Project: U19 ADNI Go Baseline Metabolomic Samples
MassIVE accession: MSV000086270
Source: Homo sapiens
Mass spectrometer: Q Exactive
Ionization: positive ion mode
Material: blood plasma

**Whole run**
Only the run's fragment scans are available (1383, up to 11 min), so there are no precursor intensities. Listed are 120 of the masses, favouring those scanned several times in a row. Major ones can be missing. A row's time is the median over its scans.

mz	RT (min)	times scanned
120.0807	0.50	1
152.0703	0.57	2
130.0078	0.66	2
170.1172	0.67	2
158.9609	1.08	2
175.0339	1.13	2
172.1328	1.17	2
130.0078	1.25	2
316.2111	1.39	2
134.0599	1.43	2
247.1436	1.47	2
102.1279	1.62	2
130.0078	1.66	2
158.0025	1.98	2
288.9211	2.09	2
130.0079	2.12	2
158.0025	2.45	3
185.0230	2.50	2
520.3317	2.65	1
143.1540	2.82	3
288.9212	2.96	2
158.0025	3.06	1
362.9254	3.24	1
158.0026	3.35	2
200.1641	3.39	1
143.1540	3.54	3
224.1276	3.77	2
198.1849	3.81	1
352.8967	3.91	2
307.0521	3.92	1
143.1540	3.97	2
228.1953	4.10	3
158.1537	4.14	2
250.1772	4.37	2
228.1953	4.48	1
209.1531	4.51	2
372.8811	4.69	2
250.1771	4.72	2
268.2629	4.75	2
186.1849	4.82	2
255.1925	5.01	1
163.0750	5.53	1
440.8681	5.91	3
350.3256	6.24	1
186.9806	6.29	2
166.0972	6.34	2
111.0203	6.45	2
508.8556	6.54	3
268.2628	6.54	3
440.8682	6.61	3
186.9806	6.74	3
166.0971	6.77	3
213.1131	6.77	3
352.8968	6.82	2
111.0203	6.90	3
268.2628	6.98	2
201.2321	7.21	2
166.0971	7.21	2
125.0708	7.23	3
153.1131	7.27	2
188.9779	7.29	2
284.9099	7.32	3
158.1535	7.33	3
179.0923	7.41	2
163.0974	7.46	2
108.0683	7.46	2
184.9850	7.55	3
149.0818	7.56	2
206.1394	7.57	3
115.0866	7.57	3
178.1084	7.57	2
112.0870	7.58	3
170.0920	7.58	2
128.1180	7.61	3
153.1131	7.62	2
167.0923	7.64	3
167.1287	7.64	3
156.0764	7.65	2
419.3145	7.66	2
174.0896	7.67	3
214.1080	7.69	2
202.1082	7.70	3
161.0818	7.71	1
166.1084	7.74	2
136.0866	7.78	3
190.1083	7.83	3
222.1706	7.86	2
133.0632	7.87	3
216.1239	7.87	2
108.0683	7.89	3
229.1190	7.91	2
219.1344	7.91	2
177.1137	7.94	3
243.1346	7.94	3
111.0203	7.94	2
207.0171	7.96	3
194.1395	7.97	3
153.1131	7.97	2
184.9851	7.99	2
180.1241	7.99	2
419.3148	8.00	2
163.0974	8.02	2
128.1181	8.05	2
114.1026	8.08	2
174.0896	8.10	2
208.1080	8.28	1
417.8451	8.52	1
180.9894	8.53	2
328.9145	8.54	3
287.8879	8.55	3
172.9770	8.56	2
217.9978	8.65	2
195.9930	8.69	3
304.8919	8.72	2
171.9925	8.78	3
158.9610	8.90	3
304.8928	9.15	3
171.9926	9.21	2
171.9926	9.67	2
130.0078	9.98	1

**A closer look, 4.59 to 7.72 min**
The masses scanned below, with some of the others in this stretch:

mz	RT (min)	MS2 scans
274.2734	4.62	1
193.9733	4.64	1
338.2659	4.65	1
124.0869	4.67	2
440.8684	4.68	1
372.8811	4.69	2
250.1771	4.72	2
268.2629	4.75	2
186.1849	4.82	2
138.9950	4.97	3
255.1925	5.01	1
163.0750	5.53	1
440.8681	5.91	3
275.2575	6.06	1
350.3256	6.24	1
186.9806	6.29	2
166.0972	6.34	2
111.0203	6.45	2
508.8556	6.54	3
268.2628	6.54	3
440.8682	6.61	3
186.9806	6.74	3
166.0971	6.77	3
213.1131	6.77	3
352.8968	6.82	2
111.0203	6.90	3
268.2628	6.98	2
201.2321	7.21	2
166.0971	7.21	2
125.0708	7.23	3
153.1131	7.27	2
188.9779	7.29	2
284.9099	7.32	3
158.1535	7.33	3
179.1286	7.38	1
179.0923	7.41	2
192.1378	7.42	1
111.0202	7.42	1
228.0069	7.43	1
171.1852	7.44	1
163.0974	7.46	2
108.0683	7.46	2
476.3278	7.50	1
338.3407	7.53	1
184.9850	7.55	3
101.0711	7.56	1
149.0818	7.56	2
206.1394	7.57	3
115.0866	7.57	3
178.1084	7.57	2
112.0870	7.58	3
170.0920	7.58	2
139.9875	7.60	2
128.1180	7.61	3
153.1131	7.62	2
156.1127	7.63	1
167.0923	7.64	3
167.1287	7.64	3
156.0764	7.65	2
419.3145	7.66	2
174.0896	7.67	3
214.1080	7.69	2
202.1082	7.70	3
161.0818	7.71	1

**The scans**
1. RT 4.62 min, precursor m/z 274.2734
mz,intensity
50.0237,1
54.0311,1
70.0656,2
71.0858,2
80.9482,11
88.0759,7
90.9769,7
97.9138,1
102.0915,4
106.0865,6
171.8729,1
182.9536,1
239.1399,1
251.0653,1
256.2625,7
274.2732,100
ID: Ion formula C16H36NO2+; adduct and structure open. Confidence 1.00.
Assigned peaks:
m/z 274.2732 precursor
m/z 256.2625 C16H34NO+ (loss of H2O)
m/z 71.0858 C5H11+

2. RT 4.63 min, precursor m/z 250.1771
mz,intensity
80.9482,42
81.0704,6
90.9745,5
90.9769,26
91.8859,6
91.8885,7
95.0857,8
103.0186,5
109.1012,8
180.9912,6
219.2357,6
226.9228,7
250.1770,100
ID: Ion formula C13H25NNaO2+; adduct and structure open. This ion alone may not settle the call.

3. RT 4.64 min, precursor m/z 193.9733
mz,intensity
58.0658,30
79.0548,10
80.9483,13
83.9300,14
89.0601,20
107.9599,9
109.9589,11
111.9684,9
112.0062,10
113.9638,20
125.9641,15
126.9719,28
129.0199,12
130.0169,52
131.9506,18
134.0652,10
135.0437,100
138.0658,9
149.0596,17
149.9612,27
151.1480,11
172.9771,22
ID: Not annotated.

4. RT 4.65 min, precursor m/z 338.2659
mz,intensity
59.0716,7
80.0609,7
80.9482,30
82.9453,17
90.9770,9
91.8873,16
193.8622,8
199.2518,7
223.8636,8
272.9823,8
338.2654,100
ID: Ion formula C18H37NNaO3+; adduct and structure open. This ion alone may not settle the call.

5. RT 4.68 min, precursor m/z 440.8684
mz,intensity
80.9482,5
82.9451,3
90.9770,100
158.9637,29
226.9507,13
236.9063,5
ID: Likely inorganic or metal-containing ion. Confidence 0.80.

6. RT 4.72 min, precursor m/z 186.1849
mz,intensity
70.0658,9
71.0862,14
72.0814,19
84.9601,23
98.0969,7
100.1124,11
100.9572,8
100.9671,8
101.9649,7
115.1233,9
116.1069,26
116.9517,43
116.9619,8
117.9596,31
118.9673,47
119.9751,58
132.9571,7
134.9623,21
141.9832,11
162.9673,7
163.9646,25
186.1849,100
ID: C11H24NO+; most likely C11H23NO as [M+H]+. No structure assigned. Much of the strong signal is not assigned to this ion.

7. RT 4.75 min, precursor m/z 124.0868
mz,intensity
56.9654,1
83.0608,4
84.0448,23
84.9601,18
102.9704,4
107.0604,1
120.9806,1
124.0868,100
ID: Tentative composition C6H10N3+. The call may need more than this one scan.

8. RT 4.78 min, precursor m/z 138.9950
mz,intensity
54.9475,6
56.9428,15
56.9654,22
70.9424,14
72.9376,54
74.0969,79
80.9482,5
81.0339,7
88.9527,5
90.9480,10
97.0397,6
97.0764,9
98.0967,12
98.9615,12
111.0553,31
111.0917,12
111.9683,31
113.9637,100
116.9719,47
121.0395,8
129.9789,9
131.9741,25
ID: Likely inorganic or metal-containing ion. Confidence 0.80.

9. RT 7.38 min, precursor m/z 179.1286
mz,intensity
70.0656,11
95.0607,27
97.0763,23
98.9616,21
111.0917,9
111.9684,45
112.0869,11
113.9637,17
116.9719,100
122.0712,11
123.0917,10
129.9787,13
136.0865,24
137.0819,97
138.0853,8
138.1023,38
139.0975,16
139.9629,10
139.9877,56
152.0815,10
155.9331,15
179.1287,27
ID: Tentative composition C9H15N4+.

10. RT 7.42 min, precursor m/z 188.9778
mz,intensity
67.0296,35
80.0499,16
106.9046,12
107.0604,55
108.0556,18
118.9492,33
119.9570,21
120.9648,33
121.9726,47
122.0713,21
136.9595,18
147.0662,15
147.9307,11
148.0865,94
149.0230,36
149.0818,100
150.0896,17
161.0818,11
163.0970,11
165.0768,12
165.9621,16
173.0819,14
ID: Likely inorganic or metal-containing ion. A better scan would help confirm this. Confidence 0.78.

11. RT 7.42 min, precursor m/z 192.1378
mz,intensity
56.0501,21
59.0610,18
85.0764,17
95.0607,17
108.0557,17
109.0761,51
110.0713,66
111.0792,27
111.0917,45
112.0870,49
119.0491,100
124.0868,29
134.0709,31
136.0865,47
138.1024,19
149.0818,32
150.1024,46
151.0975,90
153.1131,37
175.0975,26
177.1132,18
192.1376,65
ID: C12H18NO+; most likely C12H17NO as [M+H]+. No structure assigned.

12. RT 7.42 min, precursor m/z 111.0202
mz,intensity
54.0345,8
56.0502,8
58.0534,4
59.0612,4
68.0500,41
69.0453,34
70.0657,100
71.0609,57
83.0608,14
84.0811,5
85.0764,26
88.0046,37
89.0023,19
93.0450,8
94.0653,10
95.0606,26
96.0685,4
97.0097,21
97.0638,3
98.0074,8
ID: Not annotated.

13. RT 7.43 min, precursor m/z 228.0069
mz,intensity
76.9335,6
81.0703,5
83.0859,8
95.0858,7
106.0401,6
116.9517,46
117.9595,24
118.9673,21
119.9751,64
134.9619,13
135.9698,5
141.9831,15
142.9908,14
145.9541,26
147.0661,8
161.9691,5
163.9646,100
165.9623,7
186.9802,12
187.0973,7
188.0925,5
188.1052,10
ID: Likely inorganic or metal-containing ion. Confidence 0.80.

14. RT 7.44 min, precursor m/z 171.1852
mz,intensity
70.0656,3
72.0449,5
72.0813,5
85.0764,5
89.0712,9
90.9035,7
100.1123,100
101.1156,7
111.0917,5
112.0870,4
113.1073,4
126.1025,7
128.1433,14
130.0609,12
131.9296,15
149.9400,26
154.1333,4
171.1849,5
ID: C10H23N2+; most likely C10H22N2 as [M+H]+. No structure assigned. Confidence 0.89.
Assigned peaks:
m/z 171.1849 precursor
m/z 128.1433 C8H18N+ (loss of C2H5N)
m/z 113.1073 C6H13N2+ (loss of C4H10)
m/z 100.1123 C6H14N+ (loss of C4H9N)
m/z 85.0764 C4H9N2+ (loss of C6H14)
m/z 72.0813 C4H10N+ (loss of C6H13N)

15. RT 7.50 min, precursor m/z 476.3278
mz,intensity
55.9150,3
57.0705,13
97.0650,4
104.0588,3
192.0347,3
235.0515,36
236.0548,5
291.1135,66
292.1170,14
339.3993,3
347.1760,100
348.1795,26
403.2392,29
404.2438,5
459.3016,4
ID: Tentatively bis(2,4-ditert-butylphenyl) hydrogen phosphite, CC(C)(C)c1ccc(OP(O)Oc2ccc(C(C)(C)C)cc2C(C)(C)C)c(C(C)(C)C)c1 (C28H43O3P, [M+NH4]+). Confidence 0.59.
Assigned peaks:
m/z 459.3016 C28H44O3P+ (loss of NH3)
m/z 403.2392 C24H36O3P+ (loss of C4H11N)
m/z 347.1760 C20H28O3P+
m/z 291.1135 C16H20O3P+
m/z 235.0515 C12H12O3P+
m/z 57.0705 C4H9+
Structure candidates for C28H43O3P [M+NH4]+, most likely first:
bis(2,4-ditert-butylphenyl) hydrogen phosphite, CC(C)(C)c1ccc(OP(O)Oc2ccc(C(C)(C)C)cc2C(C)(C)C)c(C(C)(C)C)c1 (0.59)
something else (0.41)

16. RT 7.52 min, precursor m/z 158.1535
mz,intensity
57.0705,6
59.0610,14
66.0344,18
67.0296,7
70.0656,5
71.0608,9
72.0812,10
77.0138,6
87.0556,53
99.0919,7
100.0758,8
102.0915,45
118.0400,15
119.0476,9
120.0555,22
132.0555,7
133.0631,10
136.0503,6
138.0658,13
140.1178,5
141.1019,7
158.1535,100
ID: C9H20NO+; most likely C9H19NO as [M+H]+. No structure assigned.

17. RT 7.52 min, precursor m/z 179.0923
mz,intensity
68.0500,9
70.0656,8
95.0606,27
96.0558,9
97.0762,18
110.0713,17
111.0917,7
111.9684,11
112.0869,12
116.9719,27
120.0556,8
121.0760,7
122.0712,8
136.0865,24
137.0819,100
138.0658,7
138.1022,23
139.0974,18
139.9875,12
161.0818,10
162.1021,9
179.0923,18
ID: C8H11N4O+; most likely C8H10N4O as [M+H]+. No structure assigned. Confidence 0.84.
Assigned peaks:
m/z 179.0923 precursor
m/z 161.0818 C8H9N4+ (loss of H2O)
m/z 138.0658 C6H8N3O+ (loss of C2H3N)
m/z 137.0819 C6H9N4+ (loss of C2H2O)
m/z 136.0865 C7H10N3+ (loss of HNCO)
m/z 122.0712 C6H8N3+ (loss of C2H3NO)
m/z 121.0760 C7H9N2+ (loss of CH2N2O)
m/z 120.0556 C6H6N3+ (loss of C2H5NO)
m/z 112.0869 C5H10N3+ (loss of C3HNO)
m/z 111.0917 C6H11N2+ (loss of C2N2O)
m/z 110.0713 C5H8N3+ (loss of C3H3NO)
m/z 97.0762 C5H9N2+ (loss of C3H2N2O)
m/z 96.0558 C4H6N3+ (loss of C4H5NO)
m/z 95.0606 C5H7N2+ (loss of C3H4N2O)
m/z 70.0656 C4H8N+
m/z 68.0500 C4H6N+

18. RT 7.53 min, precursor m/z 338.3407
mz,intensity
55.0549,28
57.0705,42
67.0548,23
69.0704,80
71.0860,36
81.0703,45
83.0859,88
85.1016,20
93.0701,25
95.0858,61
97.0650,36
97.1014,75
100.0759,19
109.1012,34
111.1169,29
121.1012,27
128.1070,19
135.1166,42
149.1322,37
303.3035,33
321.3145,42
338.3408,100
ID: A weak lead: FA 22:1 amide, C22H43NO, [M+H]+. Confidence 0.57.
Assigned peaks:
m/z 338.3408 precursor
m/z 321.3145 C22H41O+ (loss of NH3)
m/z 303.3035 C22H39+ (loss of H2O + NH3)
m/z 149.1322 C11H17+
m/z 135.1166 C10H15+
m/z 128.1070 C7H14NO+
m/z 121.1012 C9H13+
m/z 111.1169 C8H15+
m/z 109.1012 C8H13+
m/z 100.0759 C5H10NO+
m/z 97.1014 C7H13+
m/z 97.0650 C6H9O+
m/z 95.0858 C7H11+
m/z 93.0701 C7H9+
m/z 85.1016 C6H13+
m/z 83.0859 C6H11+
m/z 81.0703 C6H9+
m/z 71.0860 C5H11+
m/z 69.0704 C5H9+
m/z 67.0548 C5H7+
m/z 57.0705 C4H9+
m/z 55.0549 C4H7+

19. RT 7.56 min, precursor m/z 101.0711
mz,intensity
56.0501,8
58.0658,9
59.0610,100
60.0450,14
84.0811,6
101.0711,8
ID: C4H9N2O+; most likely C4H8N2O as [M+H]+. No structure assigned. Confidence 0.81.
Assigned peaks:
m/z 101.0711 precursor
m/z 60.0450 C2H6NO+ (loss of C2H3N)
m/z 59.0610 C2H7N2+ (loss of C2H2O)
m/z 58.0658 C3H8N+ (loss of HNCO)
m/z 56.0501 C3H6N+ (loss of CH3NO)

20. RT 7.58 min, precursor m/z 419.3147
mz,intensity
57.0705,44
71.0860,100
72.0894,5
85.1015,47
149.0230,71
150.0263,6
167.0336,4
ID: By mass alone: 149.0230 C8H5O3+, 85.1015 C6H13+. Possible markers: 149.0230 (phthalate).

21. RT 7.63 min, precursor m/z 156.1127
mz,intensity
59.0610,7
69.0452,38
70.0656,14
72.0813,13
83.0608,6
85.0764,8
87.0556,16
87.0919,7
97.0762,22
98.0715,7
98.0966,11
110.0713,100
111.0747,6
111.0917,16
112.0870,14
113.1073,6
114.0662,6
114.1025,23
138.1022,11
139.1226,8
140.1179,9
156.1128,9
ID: C7H14N3O+; most likely C7H13N3O as [M+H]+. No structure assigned. Confidence 0.85.
Assigned peaks:
m/z 156.1128 precursor
m/z 138.1022 C7H12N3+ (loss of H2O)
m/z 114.1025 C5H12N3+ (loss of C2H2O)
m/z 114.0662 C4H8N3O+ (loss of C3H6)
m/z 113.1073 C6H13N2+ (loss of HNCO)
m/z 112.0870 C5H10N3+ (loss of C2H4O)
m/z 111.0917 C6H11N2+ (loss of CH3NO)
m/z 110.0713 C5H8N3+ (loss of C2H6O)
m/z 98.0966 C6H12N+ (loss of CH2N2O)
m/z 98.0715 C4H8N3+ (loss of C3H6O)
m/z 97.0762 C5H9N2+ (loss of C2H5NO)
m/z 87.0919 C4H11N2+ (loss of C3H3NO)
m/z 87.0556 C3H7N2O+ (loss of C4H7N)
m/z 85.0764 C4H9N2+ (loss of C3H5NO)
m/z 83.0608 C4H7N2+ (loss of C3H7NO)
m/z 72.0813 C4H10N+ (loss of C3H4N2O)
m/z 70.0656 C4H8N+ (loss of C3H6N2O)
m/z 69.0452 C3H5N2+ (loss of C4H9NO)
m/z 59.0610 C2H7N2+ (loss of C5H7NO)

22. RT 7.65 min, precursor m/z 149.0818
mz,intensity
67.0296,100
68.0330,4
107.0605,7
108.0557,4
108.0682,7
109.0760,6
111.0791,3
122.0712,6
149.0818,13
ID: C7H9N4+; most likely C7H8N4 as [M+H]+. No structure assigned. Confidence 0.80.
Assigned peaks:
m/z 149.0818 precursor
m/z 122.0712 C6H8N3+ (loss of HCN)
m/z 109.0760 C6H9N2+ (loss of CN2)
m/z 108.0557 C5H6N3+ (loss of C2H3N)
m/z 107.0605 C6H7N2+ (loss of CH2N2)
m/z 67.0296 C3H3N2+ (loss of C4H6N2)
Structure candidates for C7H8N4 [M+H]+, most likely first:
(2,6-dimethylpyrimidin-4-yl)cyanamide, Cc1cc(NC#N)nc(C)n1 (0.23)
(4,6-Dimethylpyrimidin-2-yl)cyanamide, Cc1cc(C)nc(NC#N)n1 (0.14)
5,7-dimethyl-[1,2,4]triazolo[1,5-a]pyrimidine, Cc1cc(C)n2ncnc2n1 (0.10)
something else (0.53)

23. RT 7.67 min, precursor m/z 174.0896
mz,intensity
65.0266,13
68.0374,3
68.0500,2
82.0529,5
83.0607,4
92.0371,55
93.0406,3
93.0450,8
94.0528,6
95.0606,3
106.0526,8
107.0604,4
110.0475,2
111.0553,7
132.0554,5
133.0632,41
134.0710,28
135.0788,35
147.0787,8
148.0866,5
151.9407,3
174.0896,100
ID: Neutral losses: HCN to 147.0787. By mass alone: 134.0710 C7H8N3+, 132.0554 C7H6N3+, 107.0604 C6H7N2+, 95.0606 C5H7N2+, 83.0607 C4H7N2+.

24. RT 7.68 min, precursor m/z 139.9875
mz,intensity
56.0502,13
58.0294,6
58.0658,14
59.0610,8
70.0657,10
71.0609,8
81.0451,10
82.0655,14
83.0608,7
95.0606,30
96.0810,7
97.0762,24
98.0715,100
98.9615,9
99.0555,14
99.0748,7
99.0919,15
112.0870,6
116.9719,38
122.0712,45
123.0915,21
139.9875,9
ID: Likely inorganic or metal-containing ion. A better scan would help confirm this. Confidence 0.78.

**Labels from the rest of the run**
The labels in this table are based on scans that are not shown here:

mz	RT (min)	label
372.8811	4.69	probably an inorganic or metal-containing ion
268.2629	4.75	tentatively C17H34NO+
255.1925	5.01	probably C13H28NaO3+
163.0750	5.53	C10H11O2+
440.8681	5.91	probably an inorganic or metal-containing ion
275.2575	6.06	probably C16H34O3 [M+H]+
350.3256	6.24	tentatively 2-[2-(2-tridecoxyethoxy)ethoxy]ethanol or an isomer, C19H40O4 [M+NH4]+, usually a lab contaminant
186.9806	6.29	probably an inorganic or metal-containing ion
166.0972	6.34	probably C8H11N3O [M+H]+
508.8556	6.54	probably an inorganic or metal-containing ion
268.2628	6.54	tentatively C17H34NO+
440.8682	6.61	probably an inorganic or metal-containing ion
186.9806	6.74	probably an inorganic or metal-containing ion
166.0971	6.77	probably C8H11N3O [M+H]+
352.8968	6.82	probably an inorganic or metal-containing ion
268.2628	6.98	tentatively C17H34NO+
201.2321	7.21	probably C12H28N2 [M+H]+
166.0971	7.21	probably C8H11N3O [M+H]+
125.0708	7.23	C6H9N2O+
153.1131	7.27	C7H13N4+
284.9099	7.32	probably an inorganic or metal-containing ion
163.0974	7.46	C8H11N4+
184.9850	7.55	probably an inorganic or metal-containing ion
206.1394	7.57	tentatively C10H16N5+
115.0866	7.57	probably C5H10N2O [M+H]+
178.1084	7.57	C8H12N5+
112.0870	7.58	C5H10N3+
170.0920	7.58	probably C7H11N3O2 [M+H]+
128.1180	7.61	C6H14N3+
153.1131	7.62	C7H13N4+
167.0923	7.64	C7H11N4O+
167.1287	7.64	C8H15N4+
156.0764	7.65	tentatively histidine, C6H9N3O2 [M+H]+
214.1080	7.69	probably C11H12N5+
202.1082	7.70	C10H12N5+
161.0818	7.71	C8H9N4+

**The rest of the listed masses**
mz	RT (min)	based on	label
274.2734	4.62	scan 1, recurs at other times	C16H36NO2+ (perhaps background, or a peak's tail)
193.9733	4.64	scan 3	no label
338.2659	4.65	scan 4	probably C18H37NNaO3+
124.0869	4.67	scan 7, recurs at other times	tentatively C6H10N3+ (perhaps background, or a peak's tail)
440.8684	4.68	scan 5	probably an inorganic or metal-containing ion
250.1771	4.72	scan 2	probably C13H25NNaO2+
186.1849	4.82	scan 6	probably C11H23NO [M+H]+ (the spectrum may be mixed)
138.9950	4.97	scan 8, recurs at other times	probably an inorganic or metal-containing ion (perhaps background, or a peak's tail)
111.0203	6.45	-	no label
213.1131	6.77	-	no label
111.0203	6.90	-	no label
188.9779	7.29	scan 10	probably an inorganic or metal-containing ion
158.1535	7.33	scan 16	probably C9H19NO [M+H]+
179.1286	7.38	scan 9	tentatively C9H15N4+
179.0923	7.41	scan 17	probably C8H10N4O [M+H]+
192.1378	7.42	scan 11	probably C12H17NO [M+H]+
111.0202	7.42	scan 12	no label
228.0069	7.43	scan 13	probably an inorganic or metal-containing ion
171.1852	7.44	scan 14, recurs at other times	probably C10H22N2 [M+H]+ (perhaps background, or a peak's tail)
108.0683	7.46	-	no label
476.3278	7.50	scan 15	tentatively bis(2,4-ditert-butylphenyl) hydrogen phosphite, C28H43O3P [M+NH4]+, usually a lab contaminant
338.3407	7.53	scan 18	tentatively FA 22:1 amide, C22H43NO [M+H]+, usually a lab contaminant
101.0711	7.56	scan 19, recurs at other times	probably C4H8N2O [M+H]+ (perhaps background, or a peak's tail)
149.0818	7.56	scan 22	probably C7H8N4 [M+H]+
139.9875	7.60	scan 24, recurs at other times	probably an inorganic or metal-containing ion (perhaps background, or a peak's tail)
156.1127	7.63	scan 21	probably C7H13N3O [M+H]+
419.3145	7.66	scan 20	no label
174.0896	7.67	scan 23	no label